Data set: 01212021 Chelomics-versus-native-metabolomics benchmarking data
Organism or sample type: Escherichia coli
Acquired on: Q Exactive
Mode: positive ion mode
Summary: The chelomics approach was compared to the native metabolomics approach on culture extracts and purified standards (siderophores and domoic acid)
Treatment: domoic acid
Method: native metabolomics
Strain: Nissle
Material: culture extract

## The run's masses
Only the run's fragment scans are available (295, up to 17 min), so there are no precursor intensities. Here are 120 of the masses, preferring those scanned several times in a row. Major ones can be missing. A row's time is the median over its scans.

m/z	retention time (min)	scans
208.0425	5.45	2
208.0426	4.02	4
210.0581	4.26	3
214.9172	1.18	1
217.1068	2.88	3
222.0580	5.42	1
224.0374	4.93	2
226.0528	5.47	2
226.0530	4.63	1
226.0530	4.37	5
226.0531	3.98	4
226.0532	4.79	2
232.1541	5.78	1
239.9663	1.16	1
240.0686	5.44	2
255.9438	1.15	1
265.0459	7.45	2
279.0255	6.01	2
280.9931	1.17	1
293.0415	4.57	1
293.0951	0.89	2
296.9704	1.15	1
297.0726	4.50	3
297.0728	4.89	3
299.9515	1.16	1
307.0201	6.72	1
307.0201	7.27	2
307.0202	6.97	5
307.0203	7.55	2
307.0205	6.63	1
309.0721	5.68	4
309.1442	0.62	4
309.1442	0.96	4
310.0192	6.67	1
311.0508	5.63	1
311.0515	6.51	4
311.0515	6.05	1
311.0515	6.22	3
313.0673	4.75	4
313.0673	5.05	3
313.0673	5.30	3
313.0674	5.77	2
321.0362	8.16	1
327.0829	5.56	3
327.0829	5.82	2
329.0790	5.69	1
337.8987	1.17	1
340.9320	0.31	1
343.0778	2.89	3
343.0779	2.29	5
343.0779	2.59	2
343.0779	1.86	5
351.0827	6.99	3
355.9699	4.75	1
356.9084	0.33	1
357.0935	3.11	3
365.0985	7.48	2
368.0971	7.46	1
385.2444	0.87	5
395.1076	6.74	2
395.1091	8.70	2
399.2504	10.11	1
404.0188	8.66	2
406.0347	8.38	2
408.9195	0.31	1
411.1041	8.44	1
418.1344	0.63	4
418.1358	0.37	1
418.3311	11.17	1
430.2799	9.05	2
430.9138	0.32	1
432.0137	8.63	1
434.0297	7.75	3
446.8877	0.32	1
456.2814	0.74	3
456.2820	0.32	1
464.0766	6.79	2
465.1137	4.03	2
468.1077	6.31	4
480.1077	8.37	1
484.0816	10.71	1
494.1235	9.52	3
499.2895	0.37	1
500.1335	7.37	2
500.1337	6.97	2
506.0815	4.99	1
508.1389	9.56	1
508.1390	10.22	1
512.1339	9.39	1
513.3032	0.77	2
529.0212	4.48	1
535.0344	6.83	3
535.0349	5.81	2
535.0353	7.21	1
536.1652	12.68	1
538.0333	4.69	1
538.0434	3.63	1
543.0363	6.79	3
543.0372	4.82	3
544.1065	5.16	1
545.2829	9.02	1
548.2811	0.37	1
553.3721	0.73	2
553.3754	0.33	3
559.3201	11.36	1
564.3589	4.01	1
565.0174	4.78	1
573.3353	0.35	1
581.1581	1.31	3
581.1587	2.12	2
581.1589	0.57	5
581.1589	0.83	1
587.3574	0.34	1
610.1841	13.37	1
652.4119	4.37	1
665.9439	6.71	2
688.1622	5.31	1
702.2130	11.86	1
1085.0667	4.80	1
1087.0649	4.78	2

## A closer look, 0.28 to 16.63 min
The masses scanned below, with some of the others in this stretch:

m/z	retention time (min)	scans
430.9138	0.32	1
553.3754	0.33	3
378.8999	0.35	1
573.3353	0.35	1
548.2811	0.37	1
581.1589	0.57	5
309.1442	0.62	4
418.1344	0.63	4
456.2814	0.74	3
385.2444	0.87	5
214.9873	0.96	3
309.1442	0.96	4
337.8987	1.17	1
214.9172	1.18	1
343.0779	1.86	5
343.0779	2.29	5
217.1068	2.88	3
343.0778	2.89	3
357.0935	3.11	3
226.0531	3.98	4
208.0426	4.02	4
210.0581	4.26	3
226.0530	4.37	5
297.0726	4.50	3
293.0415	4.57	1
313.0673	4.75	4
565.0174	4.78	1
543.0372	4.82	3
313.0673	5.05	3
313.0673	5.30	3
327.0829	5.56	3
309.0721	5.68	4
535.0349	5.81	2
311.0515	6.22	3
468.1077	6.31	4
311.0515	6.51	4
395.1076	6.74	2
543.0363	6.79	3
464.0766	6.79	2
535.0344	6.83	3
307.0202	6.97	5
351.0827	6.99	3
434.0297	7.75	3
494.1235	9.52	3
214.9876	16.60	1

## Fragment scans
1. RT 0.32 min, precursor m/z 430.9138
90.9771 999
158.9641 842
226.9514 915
Likely salt cluster ion.

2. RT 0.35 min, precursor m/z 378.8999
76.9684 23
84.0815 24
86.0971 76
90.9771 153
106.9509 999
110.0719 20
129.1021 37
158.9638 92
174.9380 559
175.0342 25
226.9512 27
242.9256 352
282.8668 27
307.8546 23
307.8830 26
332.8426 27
Likely inorganic or metal-containing ion.

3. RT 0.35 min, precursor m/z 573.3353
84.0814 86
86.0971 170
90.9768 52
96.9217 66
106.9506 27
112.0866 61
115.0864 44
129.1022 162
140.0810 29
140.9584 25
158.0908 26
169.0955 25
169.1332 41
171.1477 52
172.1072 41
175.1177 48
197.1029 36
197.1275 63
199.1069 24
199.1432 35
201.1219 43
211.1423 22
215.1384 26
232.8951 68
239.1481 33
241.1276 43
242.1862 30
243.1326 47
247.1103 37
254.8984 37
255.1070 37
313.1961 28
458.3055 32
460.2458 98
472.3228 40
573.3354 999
Low-mass fragments fit 115.0864 C5H11N2O+, 112.0866 C5H10N3+, 86.0971 C5H12N+, 84.0814 C5H10N+.

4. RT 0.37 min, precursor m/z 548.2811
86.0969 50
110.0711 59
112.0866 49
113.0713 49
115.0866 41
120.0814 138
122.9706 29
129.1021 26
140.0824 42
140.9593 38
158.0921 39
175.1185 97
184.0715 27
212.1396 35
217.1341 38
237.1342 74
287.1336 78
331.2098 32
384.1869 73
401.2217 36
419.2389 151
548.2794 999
Losses from the precursor: C5H7NO3 to 419.2389. Low-mass fragments fit 158.0921 C6H12N3O2+, 120.0814 C8H10N+, 115.0866 C5H11N2O+, 113.0713 C5H9N2O+, 112.0866 C5H10N3+, 110.0711 C5H8N3+, 86.0969 C5H12N+.

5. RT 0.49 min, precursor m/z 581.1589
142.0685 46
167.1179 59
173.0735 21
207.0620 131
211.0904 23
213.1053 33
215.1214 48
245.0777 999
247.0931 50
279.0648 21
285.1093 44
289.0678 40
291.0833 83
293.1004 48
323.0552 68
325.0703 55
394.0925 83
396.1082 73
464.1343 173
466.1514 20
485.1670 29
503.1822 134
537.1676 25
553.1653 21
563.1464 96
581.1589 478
Formula candidates: C29H29N2O9S+ 0.22.

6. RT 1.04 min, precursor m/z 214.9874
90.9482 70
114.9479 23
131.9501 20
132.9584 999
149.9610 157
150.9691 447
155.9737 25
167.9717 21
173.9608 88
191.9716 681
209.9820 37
Likely inorganic or metal-containing ion.

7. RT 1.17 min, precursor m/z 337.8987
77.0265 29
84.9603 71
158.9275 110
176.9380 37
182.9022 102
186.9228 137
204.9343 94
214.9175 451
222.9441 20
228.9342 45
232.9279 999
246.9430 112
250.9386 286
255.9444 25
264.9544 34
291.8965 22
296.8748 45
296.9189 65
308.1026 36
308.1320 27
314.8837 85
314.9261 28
Likely inorganic or metal-containing ion.

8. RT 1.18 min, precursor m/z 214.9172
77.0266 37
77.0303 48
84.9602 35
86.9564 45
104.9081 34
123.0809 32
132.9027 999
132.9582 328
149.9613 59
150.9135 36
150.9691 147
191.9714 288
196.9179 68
Likely inorganic or metal-containing ion.

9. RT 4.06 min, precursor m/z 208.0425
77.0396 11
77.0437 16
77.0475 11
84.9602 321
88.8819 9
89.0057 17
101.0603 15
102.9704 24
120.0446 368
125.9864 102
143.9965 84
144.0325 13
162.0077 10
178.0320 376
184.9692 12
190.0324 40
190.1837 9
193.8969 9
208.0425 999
Likely formula C10H9NO2S ([M+H]+, ion C10H10NO2S+).
Peaks: 89.0057 C3H5OS+ (C7H5NO lost) | 120.0446 C7H6NO+ (C3H4OS lost) | 178.0320 C9H8NOS+ (CH2O lost) | 190.0324 C10H8NOS+ (H2O lost) | 208.0425 C10H10NO2S+ precursor
Ranked candidates for C10H9NO2S [M+H]+: 2-(2-hydroxyphenyl)-4,5-dihydro-1,3-thiazole-4-carbaldehyde, O=CC1CSC(c2ccccc2O)=N1: 10% | 2-[5-(hydroxymethyl)-1,3-thiazol-2-yl]phenol, OCc1cnc(-c2ccccc2O)s1: 7% | not listed: 83%

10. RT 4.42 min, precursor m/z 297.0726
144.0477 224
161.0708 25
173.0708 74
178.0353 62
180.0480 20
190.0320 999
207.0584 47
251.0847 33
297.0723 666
Likely OCC1CSC(C2CSC(c3ccccc3O)=N2)N1 (C13H16N2O2S2, [M+H]+).
Peaks: 144.0477 C6H10NOS+ (C7H7NOS lost) | 173.0708 C10H9N2O+ (C3H8OS2 lost) | 178.0353 C6H12NOS2+ (C7H5NO lost) | 190.0320 C10H8NOS+ (C3H9NOS lost) | 207.0584 C10H11N2OS+ (C3H6OS lost) | 297.0723 C13H17N2O2S2+ precursor
Ranked candidates for C13H16N2O2S2 [M+H]+: OCC1CSC(C2CSC(c3ccccc3O)=N2)N1: 78% | not listed: 22%

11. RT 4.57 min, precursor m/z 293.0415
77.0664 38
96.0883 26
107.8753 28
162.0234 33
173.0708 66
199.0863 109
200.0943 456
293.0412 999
Formula candidates: C13H13N2O2S2+ 0.52. If right, neutral C13H12N2O2S2, [M+H]+. If C13H13N2O2S2+: peaks explained: 199.0863 C12H11N2O+, 173.0708 C10H9N2O+.

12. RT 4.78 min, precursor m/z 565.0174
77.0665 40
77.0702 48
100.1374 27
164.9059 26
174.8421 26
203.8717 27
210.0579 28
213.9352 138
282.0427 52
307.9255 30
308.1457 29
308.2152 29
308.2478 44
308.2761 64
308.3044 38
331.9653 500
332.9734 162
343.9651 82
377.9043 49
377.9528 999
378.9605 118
Likely inorganic or metal-containing ion.

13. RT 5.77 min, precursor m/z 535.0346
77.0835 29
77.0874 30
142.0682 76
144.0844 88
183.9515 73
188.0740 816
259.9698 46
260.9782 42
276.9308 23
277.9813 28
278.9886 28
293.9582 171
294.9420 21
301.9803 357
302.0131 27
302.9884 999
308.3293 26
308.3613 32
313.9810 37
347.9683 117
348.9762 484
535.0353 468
Formula candidates: C14H19N2O18S+ 0.12.

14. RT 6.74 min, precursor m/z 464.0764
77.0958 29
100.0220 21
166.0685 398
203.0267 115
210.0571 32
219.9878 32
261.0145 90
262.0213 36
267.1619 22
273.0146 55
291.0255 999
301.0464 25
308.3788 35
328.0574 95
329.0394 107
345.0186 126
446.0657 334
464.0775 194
Likely formula C20H21N3O4S3 ([M+H]+, ion C20H22N3O4S3+).
Peaks: 166.0685 C9H12NS+ | 203.0267 C10H7N2OS+ | 261.0145 C12H9N2OS2+ | 273.0146 C13H9N2OS2+ (C7H13NO3S lost) | 291.0255 C13H11N2O2S2+ (C7H11NO2S lost) | 328.0574 C16H14N3OS2+ (C4H8O3S lost) | 345.0186 C16H13N2OS3+ (C4H9NO3 lost) | 446.0657 C20H20N3O3S3+ (H2O lost) | 464.0775 C20H22N3O4S3+ precursor
Ranked candidates for C20H21N3O4S3 [M+H]+: CC(C1=NC(C)(C(=O)O)CS1)C(O)C1CSC(c2csc(-c3ccccc3O)n2)=N1 (in silico): 15% | not listed: 85%

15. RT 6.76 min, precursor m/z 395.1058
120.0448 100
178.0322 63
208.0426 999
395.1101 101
Formula candidates: C21H19N2O4S+ 0.22.

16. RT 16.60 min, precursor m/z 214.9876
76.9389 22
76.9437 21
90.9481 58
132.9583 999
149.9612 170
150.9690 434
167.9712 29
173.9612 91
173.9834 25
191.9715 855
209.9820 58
Likely inorganic or metal-containing ion.

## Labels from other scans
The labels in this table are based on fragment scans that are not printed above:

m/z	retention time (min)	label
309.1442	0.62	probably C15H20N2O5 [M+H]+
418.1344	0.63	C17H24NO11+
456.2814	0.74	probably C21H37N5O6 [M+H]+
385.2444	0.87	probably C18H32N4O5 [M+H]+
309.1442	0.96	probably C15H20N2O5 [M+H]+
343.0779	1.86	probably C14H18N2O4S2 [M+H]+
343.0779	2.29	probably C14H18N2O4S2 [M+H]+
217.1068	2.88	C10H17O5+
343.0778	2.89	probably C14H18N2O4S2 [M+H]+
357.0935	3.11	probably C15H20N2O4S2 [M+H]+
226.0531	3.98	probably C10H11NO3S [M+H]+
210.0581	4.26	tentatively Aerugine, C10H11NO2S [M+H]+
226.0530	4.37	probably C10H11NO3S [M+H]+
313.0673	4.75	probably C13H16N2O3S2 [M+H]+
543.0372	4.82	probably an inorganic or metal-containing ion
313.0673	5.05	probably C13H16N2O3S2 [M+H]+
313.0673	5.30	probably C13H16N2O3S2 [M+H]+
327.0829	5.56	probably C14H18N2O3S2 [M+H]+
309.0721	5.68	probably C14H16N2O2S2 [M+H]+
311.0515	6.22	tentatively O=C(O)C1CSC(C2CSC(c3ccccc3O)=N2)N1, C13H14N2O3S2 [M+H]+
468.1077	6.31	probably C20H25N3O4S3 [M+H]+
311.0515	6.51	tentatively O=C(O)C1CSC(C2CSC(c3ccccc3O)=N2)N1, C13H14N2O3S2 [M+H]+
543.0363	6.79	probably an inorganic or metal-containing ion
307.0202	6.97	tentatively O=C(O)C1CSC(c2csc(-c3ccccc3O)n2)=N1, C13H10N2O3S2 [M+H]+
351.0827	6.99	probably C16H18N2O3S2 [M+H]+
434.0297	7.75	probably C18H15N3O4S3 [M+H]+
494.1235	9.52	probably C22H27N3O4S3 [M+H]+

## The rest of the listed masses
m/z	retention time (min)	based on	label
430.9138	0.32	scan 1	probably a salt cluster ion
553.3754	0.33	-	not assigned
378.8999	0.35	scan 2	probably an inorganic or metal-containing ion
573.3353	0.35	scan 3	not assigned
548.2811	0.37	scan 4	not assigned
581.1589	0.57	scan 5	not assigned
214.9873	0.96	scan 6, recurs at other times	probably an inorganic or metal-containing ion (perhaps background, or a peak's tail)
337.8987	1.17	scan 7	probably an inorganic or metal-containing ion
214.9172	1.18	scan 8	probably an inorganic or metal-containing ion
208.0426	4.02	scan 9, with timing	probably [M+H-H2O]+ of the molecule that gives 226.0531 (C10H11NO3S)
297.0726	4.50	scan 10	likely OCC1CSC(C2CSC(c3ccccc3O)=N2)N1, C13H16N2O2S2 [M+H]+
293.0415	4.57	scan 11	not assigned
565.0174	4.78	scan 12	probably an inorganic or metal-containing ion
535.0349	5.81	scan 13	not assigned
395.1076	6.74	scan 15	not assigned
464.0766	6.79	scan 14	probably C20H21N3O4S3 [M+H]+
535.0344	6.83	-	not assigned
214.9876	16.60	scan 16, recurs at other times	probably an inorganic or metal-containing ion (perhaps background, or a peak's tail)

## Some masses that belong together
- At 3.98 min, 2 masses probably come from one molecule, C10H11NO3S: 226.0531 [M+H]+ and 208.0426 [M+H-H2O]+.